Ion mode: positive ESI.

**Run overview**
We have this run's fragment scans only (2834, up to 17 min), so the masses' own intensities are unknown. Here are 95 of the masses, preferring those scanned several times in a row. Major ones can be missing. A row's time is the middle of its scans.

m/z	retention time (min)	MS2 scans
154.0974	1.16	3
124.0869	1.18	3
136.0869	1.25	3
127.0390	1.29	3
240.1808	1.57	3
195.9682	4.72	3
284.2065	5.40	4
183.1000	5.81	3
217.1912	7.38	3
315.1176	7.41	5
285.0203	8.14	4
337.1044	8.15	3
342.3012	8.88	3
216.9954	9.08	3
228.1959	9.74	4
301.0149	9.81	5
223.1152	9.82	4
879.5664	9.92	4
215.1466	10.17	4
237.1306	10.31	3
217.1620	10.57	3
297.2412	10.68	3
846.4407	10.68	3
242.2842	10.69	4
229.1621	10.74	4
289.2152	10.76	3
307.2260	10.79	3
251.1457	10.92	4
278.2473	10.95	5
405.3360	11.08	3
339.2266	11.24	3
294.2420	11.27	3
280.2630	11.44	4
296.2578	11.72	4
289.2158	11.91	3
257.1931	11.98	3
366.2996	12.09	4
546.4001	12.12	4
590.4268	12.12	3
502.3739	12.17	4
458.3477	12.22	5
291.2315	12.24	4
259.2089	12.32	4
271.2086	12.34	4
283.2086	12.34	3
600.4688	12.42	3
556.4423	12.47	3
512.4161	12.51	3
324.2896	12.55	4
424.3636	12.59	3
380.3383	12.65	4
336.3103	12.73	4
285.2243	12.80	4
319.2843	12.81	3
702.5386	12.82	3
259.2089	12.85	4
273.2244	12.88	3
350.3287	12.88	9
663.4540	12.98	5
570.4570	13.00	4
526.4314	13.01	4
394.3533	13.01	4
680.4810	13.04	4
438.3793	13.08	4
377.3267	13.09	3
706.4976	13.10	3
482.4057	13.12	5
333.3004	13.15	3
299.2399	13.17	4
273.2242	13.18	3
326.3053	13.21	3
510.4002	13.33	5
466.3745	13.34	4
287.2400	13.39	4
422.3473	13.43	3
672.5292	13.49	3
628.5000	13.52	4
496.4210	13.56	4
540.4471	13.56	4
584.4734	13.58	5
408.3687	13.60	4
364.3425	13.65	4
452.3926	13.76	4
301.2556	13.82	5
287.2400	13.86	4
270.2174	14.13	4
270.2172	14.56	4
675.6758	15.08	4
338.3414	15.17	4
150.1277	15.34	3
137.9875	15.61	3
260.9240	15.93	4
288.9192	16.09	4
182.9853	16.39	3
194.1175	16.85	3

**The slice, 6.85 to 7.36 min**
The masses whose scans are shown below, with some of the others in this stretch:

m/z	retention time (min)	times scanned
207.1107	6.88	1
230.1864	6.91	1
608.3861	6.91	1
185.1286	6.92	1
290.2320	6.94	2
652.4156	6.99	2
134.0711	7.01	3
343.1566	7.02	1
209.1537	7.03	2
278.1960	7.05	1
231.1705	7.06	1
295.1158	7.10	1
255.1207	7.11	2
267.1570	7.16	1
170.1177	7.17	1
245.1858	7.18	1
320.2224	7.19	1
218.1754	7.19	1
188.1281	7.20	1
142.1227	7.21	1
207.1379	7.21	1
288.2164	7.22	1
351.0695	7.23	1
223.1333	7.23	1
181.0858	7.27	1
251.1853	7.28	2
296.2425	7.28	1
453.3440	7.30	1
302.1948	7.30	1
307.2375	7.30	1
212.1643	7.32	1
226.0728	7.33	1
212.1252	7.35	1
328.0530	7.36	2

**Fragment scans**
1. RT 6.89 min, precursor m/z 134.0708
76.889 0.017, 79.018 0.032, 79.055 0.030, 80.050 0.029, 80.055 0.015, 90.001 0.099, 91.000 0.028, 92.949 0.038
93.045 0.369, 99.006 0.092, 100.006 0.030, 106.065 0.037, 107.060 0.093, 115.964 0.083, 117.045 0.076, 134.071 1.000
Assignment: Ion formula C7H8N3+; adduct and structure open.
Peak formulas, by exact mass:
  m/z 79.055 C6H7+ loss of CHN3
  m/z 80.050 C5H6N+ loss of C2H2N2
  m/z 93.045 C5H5N2+ loss of C2H3N
  m/z 107.060 C6H7N2+ loss of HCN
  m/z 117.045 C7H5N2+ loss of NH3
  m/z 134.071 C7H8N3+ precursor

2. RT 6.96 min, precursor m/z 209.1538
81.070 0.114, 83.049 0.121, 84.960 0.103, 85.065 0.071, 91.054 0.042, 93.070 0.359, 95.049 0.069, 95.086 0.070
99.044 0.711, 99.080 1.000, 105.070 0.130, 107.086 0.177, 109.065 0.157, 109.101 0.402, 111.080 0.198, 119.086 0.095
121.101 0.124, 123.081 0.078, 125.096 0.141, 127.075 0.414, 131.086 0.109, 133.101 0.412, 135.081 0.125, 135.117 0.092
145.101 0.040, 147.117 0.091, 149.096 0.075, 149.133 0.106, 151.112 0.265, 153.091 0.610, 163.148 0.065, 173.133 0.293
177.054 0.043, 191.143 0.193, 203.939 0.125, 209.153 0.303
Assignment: Ion formula C13H21O2+; adduct and structure open.
Peak formulas, by exact mass:
  m/z 81.070 C6H9+
  m/z 83.049 C5H7O+
  m/z 85.065 C5H9O+
  m/z 91.054 C7H7+
  m/z 93.070 C7H9+
  m/z 95.049 C6H7O+
  m/z 95.086 C7H11+
  m/z 99.044 C5H7O2+
  m/z 99.080 C6H11O+
  m/z 105.070 C8H9+
  m/z 107.086 C8H11+
  m/z 109.065 C7H9O+
  m/z 109.101 C8H13+
  m/z 111.080 C7H11O+ loss of C6H10O
  m/z 119.086 C9H11+ loss of C4H10O2
  m/z 121.101 C9H13+ loss of C4H8O2
  m/z 123.081 C8H11O+ loss of C5H10O
  m/z 125.096 C8H13O+ loss of C5H8O
  m/z 127.075 C7H11O2+ loss of C6H10
  m/z 131.086 C10H11+
  m/z 133.101 C10H13+ loss of C3H8O2
  m/z 135.081 C9H11O+ loss of C4H10O
  m/z 135.117 C10H15+ loss of C3H6O2
  m/z 145.101 C11H13+
  m/z 147.117 C11H15+ loss of C2H6O2
  m/z 149.096 C10H13O+ loss of C3H8O
  m/z 149.133 C11H17+ loss of C2H4O2
  m/z 151.112 C10H15O+ loss of C3H6O
  m/z 153.091 C9H13O2+ loss of C4H8
  m/z 163.148 C12H19+ loss of CH2O2
  m/z 173.133 C13H17+ loss of 2 H2O
  m/z 191.143 C13H19O+ loss of H2O
  m/z 209.153 C13H21O2+ precursor

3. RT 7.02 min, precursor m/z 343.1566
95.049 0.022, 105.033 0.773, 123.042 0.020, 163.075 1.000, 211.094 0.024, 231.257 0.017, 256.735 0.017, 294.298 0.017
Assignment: [M+H]+ of C20H22O5; probably Di(propylene glycol) dibenzoate, CC(COCC(C)OC(=O)c1ccccc1)OC(=O)c1ccccc1 or a near isomer. Class: Benzene and substituted derivatives.
Peak formulas, by exact mass:
  m/z 105.033 C7H5O+
  m/z 163.075 C10H11O2+
Structure candidates for C20H22O5 [M+H]+, most likely first:
  0.30 Di(propylene glycol) dibenzoate, CC(COCC(C)OC(=O)c1ccccc1)OC(=O)c1ccccc1
  0.11 2-(2-benzoyloxypropoxy)propyl benzoate, CC(COC(=O)c1ccccc1)OCC(C)OC(=O)c1ccccc1
  0.10 3-(3-benzoyloxypropoxy)propyl benzoate, O=C(OCCCOCCCOC(=O)c1ccccc1)c1ccccc1
  0.09 2-(1-benzoyloxypropan-2-yloxy)propyl benzoate, CC(COC(=O)c1ccccc1)OC(C)COC(=O)c1ccccc1
  0.40 something else

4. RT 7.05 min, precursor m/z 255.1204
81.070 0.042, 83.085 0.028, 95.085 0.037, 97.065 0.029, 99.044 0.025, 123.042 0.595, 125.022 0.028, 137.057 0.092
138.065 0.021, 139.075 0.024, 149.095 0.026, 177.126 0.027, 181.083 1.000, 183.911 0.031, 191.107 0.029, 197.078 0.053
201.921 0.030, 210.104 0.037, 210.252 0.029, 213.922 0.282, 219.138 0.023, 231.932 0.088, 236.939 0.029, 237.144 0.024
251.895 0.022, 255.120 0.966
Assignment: Ion C11H20NaO5+, likely [M+Na]+ of C11H20O5; structure open.
Peak formulas, by exact mass:
  m/z 81.070 C6H9+
  m/z 123.042 C5H8NaO2+
  m/z 137.057 C6H10NaO2+
  m/z 181.083 C8H14NaO3+ loss of C3H6O2
  m/z 197.078 C8H14NaO4+ loss of C3H6O
  m/z 255.120 C11H20NaO5+ precursor

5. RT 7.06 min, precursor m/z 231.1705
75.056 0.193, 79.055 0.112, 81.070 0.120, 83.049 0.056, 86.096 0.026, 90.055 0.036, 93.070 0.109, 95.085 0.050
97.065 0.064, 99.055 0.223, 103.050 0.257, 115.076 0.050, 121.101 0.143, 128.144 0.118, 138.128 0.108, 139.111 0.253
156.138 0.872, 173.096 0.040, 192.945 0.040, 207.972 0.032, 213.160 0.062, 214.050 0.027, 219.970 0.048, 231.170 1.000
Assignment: Ion formula C11H23N2O3+; adduct and structure open. Class: Carboxylic acids and derivatives.
Peak formulas, by exact mass:
  m/z 75.056 C2H7N2O+
  m/z 79.055 C6H7+
  m/z 81.070 C6H9+
  m/z 83.049 C5H7O+
  m/z 90.055 C3H8NO2+
  m/z 93.070 C7H9+
  m/z 95.085 C7H11+
  m/z 97.065 C6H9O+
  m/z 99.055 C4H7N2O+
  m/z 103.050 C3H7N2O2+
  m/z 115.076 C6H11O2+
  m/z 121.101 C9H13+
  m/z 128.144 C8H18N+
  m/z 138.128 C9H16N+ loss of C2H7NO3
  m/z 139.111 C9H15O+ loss of C2H8N2O2
  m/z 156.138 C9H18NO+ loss of C2H5NO2
  m/z 213.160 C11H21N2O2+ loss of H2O
  m/z 231.170 C11H23N2O3+ precursor

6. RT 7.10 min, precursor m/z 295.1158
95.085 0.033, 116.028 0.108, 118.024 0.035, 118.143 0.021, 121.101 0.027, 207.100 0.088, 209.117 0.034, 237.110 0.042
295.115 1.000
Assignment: Low-mass fragments fit 121.101 C9H13+, 95.085 C7H11+. No confident formula. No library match.

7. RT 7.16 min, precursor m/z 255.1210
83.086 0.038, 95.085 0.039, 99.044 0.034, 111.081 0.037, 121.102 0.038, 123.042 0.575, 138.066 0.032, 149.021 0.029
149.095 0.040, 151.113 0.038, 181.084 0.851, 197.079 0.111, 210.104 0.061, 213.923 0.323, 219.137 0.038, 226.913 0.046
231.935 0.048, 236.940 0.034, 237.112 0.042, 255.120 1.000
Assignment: Ion C11H20NaO5+, likely [M+Na]+ of C11H20O5; structure open.
Peak formulas, by exact mass:
  m/z 83.086 C6H11+
  m/z 95.085 C7H11+
  m/z 99.044 C5H7O2+
  m/z 111.081 C7H11O+
  m/z 121.102 C9H13+
  m/z 123.042 C5H8NaO2+
  m/z 151.113 C10H15O+
  m/z 181.084 C8H14NaO3+ loss of C3H6O2
  m/z 197.079 C8H14NaO4+ loss of C3H6O
  m/z 255.120 C11H20NaO5+ precursor

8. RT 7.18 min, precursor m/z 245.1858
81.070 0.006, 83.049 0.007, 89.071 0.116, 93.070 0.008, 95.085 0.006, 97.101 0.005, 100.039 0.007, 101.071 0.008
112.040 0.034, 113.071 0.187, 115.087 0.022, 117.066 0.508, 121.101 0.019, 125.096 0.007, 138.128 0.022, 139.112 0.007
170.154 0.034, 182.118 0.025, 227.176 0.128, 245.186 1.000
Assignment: Ion formula C12H25N2O3+; adduct and structure open.
Peak formulas, by exact mass:
  m/z 89.071 C3H9N2O+
  m/z 112.040 C5H6NO2+
  m/z 113.071 C5H9N2O+
  m/z 115.087 C5H11N2O+
  m/z 117.066 C4H9N2O2+
  m/z 138.128 C9H16N+
  m/z 170.154 C10H20NO+ loss of C2H5NO2
  m/z 182.118 C10H16NO2+
  m/z 227.176 C12H23N2O2+ loss of H2O
  m/z 245.186 C12H25N2O3+ precursor

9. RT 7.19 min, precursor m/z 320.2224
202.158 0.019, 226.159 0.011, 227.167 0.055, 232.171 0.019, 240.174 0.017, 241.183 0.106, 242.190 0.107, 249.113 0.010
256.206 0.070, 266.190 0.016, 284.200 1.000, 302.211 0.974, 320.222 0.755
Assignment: Ion C19H30NO3+, likely [M+H]+ of C19H29NO3; structure open.
Peak formulas, by exact mass:
  m/z 241.183 C17H23N+•
  m/z 242.190 C17H24N+ loss of C2H6O3
  m/z 256.206 C18H26N+ loss of CH2O2 + H2O
  m/z 284.200 C19H26NO+ loss of 2 H2O
  m/z 302.211 C19H28NO2+ loss of H2O
  m/z 320.222 C19H30NO3+ precursor

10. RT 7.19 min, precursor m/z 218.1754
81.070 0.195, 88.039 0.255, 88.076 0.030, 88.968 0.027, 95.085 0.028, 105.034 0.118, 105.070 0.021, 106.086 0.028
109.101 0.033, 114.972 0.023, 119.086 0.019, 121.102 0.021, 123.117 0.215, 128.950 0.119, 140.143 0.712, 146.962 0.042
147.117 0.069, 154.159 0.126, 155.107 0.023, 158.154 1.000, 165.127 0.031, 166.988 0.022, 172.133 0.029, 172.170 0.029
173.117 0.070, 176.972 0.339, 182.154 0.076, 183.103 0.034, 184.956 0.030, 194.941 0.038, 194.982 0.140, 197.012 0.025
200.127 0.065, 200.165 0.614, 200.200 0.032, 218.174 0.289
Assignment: Ion formula C11H24NO3+; adduct and structure open.
Peak formulas, by exact mass:
  m/z 81.070 C6H9+
  m/z 88.039 C3H6NO2+
  m/z 123.117 C9H15+
  m/z 140.143 C9H18N+ loss of C2H6O3
  m/z 147.117 C11H15+
  m/z 154.159 C10H20N+ loss of CH2O2 + H2O
  m/z 158.154 C9H20NO+ loss of C2H4O2
  m/z 173.117 C9H17O3+ loss of C2H7N
  m/z 182.154 C11H20NO+ loss of 2 H2O
  m/z 200.165 C11H22NO2+ loss of H2O
  m/z 218.174 C11H24NO3+ precursor

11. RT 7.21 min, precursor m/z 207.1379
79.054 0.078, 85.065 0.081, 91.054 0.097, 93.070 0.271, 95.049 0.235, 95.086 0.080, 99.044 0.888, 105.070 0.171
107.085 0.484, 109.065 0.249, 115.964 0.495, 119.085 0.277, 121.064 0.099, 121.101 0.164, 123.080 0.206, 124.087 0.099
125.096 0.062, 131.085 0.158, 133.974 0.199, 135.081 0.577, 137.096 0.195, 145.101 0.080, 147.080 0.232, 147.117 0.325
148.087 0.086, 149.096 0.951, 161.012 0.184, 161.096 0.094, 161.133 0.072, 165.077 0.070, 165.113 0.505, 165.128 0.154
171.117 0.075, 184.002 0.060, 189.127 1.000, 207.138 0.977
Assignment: Ion formula C13H19O2+; adduct and structure open.
Peak formulas, by exact mass:
  m/z 79.054 C6H7+
  m/z 85.065 C5H9O+
  m/z 91.054 C7H7+
  m/z 93.070 C7H9+
  m/z 95.049 C6H7O+
  m/z 95.086 C7H11+
  m/z 99.044 C5H7O2+
  m/z 105.070 C8H9+
  m/z 107.085 C8H11+
  m/z 109.065 C7H9O+ loss of C6H10O
  m/z 119.085 C9H11+ loss of C4H8O2
  m/z 121.064 C8H9O+ loss of C5H10O
  m/z 121.101 C9H13+ loss of C4H6O2
  m/z 123.080 C8H11O+ loss of C5H8O
  m/z 125.096 C8H13O+ loss of C5H6O
  m/z 131.085 C10H11+ loss of C3H8O2
  m/z 135.081 C9H11O+ loss of C4H8O
  m/z 137.096 C9H13O+ loss of C4H6O
  m/z 145.101 C11H13+ loss of C2H6O2
  m/z 147.080 C10H11O+ loss of C3H8O
  m/z 147.117 C11H15+ loss of C2H4O2
  m/z 149.096 C10H13O+ loss of C3H6O
  m/z 161.096 C11H13O+ loss of C2H6O
  m/z 161.133 C12H17+ loss of CH2O2
  m/z 165.128 C11H17O+ loss of C2H2O
  m/z 171.117 C13H15+ loss of 2 H2O
  m/z 189.127 C13H17O+ loss of H2O
  m/z 207.138 C13H19O2+ precursor

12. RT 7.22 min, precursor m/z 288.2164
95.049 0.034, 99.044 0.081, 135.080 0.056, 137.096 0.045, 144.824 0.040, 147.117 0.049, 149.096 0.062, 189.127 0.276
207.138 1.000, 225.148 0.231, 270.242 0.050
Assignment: Ion C15H30NO4+, likely [M+NH4]+ of C15H26O4; structure open.
Peak formulas, by exact mass:
  m/z 99.044 C5H7O2+
  m/z 135.080 C9H11O+
  m/z 137.096 C9H13O+
  m/z 147.117 C11H15+
  m/z 149.096 C10H13O+
  m/z 189.127 C13H17O+
  m/z 207.138 C13H19O2+
  m/z 225.148 C13H21O3+

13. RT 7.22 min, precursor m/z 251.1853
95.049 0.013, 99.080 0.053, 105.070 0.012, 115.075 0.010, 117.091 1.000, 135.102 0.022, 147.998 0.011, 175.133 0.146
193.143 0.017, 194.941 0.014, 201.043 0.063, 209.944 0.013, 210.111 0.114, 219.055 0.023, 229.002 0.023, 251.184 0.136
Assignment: Ion C12H27O5+, likely [M+H]+ of C12H26O5; structure open. Class: Organooxygen compounds.
Peak formulas, by exact mass:
  m/z 99.080 C6H11O+
  m/z 117.091 C6H13O2+
  m/z 175.133 C9H19O3+ loss of C3H8O2
  m/z 251.184 C12H27O5+ precursor
Structure candidates for C12H26O5 [M+H]+, most likely first:
  0.29 CC(O)COCC(C)OC(C)COCC(C)O
  0.18 Tetrapropylene glycol, CC(O)COC(C)COC(C)COC(C)CO
  0.17 CC(O)COC(C)COCC(C)OCC(C)O
  0.09 1-[2-[2-(2-hydroxypropoxy)propoxy]propoxy]propan-2-ol, CC(O)COCC(C)OCC(C)OCC(C)O
  0.09 3-[3-[3-(3-hydroxypropoxy)propoxy]propoxy]propan-1-ol, OCCCOCCCOCCCOCCCO
  0.18 something else

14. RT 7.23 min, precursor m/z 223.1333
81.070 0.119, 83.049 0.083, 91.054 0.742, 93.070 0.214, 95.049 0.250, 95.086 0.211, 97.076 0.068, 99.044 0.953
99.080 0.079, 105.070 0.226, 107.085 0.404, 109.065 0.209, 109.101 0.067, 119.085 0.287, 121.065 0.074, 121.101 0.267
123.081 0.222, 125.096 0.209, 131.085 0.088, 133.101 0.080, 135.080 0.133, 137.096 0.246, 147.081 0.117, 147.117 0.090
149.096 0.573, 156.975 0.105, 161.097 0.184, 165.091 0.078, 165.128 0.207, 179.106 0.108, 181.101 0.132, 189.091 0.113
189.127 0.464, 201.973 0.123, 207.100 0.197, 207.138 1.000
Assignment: Ion formula probably C13H19O3+. This ion alone may not settle the call.
Peak formulas, by exact mass:
  m/z 81.070 C6H9+
  m/z 83.049 C5H7O+
  m/z 91.054 C7H7+
  m/z 93.070 C7H9+
  m/z 95.049 C6H7O+
  m/z 95.086 C7H11+
  m/z 99.044 C5H7O2+
  m/z 99.080 C6H11O+
  m/z 105.070 C8H9+
  m/z 107.085 C8H11+
  m/z 109.065 C7H9O+
  m/z 109.101 C8H13+
  m/z 119.085 C9H11+
  m/z 121.065 C8H9O+
  m/z 121.101 C9H13+
  m/z 123.081 C8H11O+
  m/z 125.096 C8H13O+ loss of C5H6O2
  m/z 131.085 C10H11+ loss of C3H8O3
  m/z 133.101 C10H13+ loss of C3H6O3
  m/z 135.080 C9H11O+ loss of C4H8O2
  m/z 137.096 C9H13O+ loss of C4H6O2
  m/z 147.081 C10H11O+ loss of C3H8O2
  m/z 147.117 C11H15+ loss of C2H4O3
  m/z 149.096 C10H13O+ loss of C3H6O2
  m/z 161.097 C11H13O+ loss of C2H6O2
  m/z 165.091 C10H13O2+ loss of C3H6O
  m/z 165.128 C11H17O+ loss of C2H2O2
  m/z 179.106 C11H15O2+ loss of C2H4O
  m/z 189.091 C12H13O2+

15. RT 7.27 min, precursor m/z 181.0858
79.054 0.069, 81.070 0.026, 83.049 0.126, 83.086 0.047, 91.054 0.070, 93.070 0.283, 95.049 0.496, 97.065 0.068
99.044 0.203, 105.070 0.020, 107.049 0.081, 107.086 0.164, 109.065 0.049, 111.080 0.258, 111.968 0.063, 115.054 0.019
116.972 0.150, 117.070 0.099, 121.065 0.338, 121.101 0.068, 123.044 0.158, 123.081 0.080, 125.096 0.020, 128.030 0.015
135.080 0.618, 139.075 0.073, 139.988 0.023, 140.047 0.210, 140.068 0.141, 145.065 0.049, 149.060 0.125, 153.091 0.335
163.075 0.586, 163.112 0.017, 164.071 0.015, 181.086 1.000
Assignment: Ion formula C10H13O3+; adduct and structure open.
Peak formulas, by exact mass:
  m/z 79.054 C6H7+
  m/z 81.070 C6H9+
  m/z 83.049 C5H7O+ loss of C5H6O2
  m/z 83.086 C6H11+ loss of C4H2O3
  m/z 91.054 C7H7+ loss of C3H6O3
  m/z 93.070 C7H9+ loss of C3H4O3
  m/z 95.049 C6H7O+ loss of C4H6O2
  m/z 97.065 C6H9O+ loss of C4H4O2
  m/z 99.044 C5H7O2+ loss of C5H6O
  m/z 107.049 C7H7O+ loss of C3H6O2
  m/z 107.086 C8H11+ loss of C2H2O3
  m/z 109.065 C7H9O+ loss of C3H4O2
  m/z 111.080 C7H11O+ loss of C3H2O2
  m/z 117.070 C9H9+ loss of CH2O2 + H2O
  m/z 121.065 C8H9O+ loss of C2H4O2
  m/z 123.044 C7H7O2+ loss of C3H6O
  m/z 123.081 C8H11O+ loss of C2H2O2
  m/z 135.080 C9H11O+ loss of CH2O2
  m/z 139.075 C8H11O2+ loss of C2H2O
  m/z 140.047 C7H8O3+•
  m/z 145.065 C10H9O+ loss of 2 H2O
  m/z 149.060 C9H9O2+ loss of CH4O
  m/z 153.091 C9H13O2+ loss of CO
  m/z 163.075 C10H11O2+ loss of H2O
  m/z 181.086 C10H13O3+ precursor

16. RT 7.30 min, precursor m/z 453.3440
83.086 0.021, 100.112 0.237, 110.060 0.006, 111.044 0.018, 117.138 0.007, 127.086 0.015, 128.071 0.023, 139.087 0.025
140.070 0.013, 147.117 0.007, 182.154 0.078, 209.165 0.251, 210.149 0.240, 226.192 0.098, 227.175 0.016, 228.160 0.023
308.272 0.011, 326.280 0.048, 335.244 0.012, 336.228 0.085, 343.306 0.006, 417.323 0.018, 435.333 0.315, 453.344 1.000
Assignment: Ion formula C24H45N4O4+; adduct and structure open. Class: Lactams.
Peak formulas, by exact mass:
  m/z 83.086 C6H11+
  m/z 100.112 C6H14N+
  m/z 111.044 C6H7O2+
  m/z 127.086 C6H11N2O+
  m/z 128.071 C6H10NO2+
  m/z 139.087 C7H11N2O+
  m/z 140.070 C7H10NO2+
  m/z 182.154 C11H20NO+
  m/z 209.165 C12H21N2O+
  m/z 210.149 C12H20NO2+
  m/z 226.192 C12H24N3O+
  m/z 227.175 C12H23N2O2+
  m/z 228.160 C12H22NO3+
  m/z 326.280 C18H36N3O2+
  m/z 336.228 C18H30N3O3+
  m/z 417.323 C24H41N4O2+ loss of 2 H2O
  m/z 435.333 C24H43N4O3+ loss of H2O
  m/z 453.344 C24H45N4O4+ precursor

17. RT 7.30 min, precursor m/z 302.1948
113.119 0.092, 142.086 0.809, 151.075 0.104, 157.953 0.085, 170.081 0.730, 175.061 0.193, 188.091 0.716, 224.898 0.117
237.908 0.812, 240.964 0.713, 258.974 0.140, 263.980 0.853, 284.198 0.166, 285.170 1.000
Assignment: Ion formula probably C15H28NO5+.
Peak formulas, by exact mass:
  m/z 142.086 C7H12NO2+
  m/z 151.075 C9H11O2+
  m/z 170.081 C8H12NO3+
  m/z 175.061 C7H11O5+
  m/z 188.091 C8H14NO4+
  m/z 285.170 C15H25O5+ loss of NH3

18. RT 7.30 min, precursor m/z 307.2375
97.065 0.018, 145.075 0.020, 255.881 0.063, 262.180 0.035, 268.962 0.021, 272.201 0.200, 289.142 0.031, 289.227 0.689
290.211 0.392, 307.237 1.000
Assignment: Ion formula C18H31N2O2+; adduct and structure open.
Peak formulas, by exact mass:
  m/z 262.180 C16H24NO2+ loss of C2H7N
  m/z 272.201 C18H26NO+ loss of H2O + NH3
  m/z 289.227 C18H29N2O+ loss of H2O
  m/z 290.211 C18H28NO2+ loss of NH3
  m/z 307.237 C18H31N2O2+ precursor

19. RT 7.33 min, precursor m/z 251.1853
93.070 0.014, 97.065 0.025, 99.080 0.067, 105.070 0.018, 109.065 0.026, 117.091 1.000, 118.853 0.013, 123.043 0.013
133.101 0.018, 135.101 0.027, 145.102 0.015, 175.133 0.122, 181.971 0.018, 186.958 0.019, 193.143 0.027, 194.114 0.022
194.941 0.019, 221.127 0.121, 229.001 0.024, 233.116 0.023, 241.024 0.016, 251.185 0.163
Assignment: Ion C12H27O5+, likely [M+H]+ of C12H26O5; structure open. Class: Organooxygen compounds.
Peak formulas, by exact mass:
  m/z 99.080 C6H11O+
  m/z 117.091 C6H13O2+
  m/z 175.133 C9H19O3+ loss of C3H8O2
  m/z 251.185 C12H27O5+ precursor
Structure candidates for C12H26O5 [M+H]+, most likely first:
  0.29 CC(O)COCC(C)OC(C)COCC(C)O
  0.18 Tetrapropylene glycol, CC(O)COC(C)COC(C)COC(C)CO
  0.17 CC(O)COC(C)COCC(C)OCC(C)O
  0.09 1-[2-[2-(2-hydroxypropoxy)propoxy]propoxy]propan-2-ol, CC(O)COCC(C)OCC(C)OCC(C)O
  0.09 3-[3-[3-(3-hydroxypropoxy)propoxy]propoxy]propan-1-ol, OCCCOCCCOCCCOCCCO
  0.18 something else

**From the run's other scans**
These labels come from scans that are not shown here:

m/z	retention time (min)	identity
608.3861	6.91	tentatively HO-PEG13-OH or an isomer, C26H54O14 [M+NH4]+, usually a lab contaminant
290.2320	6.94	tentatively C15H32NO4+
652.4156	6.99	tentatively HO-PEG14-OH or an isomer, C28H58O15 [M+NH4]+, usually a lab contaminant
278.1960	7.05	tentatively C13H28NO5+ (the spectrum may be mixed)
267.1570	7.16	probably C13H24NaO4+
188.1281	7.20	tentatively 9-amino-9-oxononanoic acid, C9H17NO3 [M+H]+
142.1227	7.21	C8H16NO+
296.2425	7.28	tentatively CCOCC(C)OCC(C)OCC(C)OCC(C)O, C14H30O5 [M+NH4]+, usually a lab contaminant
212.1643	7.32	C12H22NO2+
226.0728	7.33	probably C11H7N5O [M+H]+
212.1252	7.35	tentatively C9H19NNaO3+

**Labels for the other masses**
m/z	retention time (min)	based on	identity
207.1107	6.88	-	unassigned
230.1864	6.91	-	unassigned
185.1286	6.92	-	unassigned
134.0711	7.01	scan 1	C7H8N3+
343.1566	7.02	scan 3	likely Di(propylene glycol) dibenzoate or an isomer, C20H22O5 [M+H]+, usually a lab contaminant
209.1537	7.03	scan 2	C13H21O2+
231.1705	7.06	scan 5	C11H23N2O3+
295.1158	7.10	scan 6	unassigned
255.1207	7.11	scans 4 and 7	probably C11H20O5 [M+Na]+
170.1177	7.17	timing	probably [M+H-H2O]+ of the molecule that gives 188.1281 (tentatively 9-amino-9-oxononanoic acid)
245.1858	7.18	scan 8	C12H25N2O3+
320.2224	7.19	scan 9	probably C19H29NO3 [M+H]+
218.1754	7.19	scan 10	C11H24NO3+
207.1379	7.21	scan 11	C13H19O2+
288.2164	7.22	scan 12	probably C15H26O4 [M+NH4]+
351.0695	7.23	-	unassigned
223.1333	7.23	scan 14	tentatively C13H19O3+
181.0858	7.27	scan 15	C10H13O3+
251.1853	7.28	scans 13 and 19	probably C12H26O5 [M+H]+
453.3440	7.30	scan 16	C24H45N4O4+
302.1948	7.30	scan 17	tentatively C15H28NO5+
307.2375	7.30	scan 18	C18H31N2O2+
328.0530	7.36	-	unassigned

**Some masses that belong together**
- At 7.20 min, 2 masses probably come from one molecule, tentatively 9-amino-9-oxononanoic acid (C9H17NO3): 188.1281 [M+H]+ and 170.1177 [M+H-H2O]+.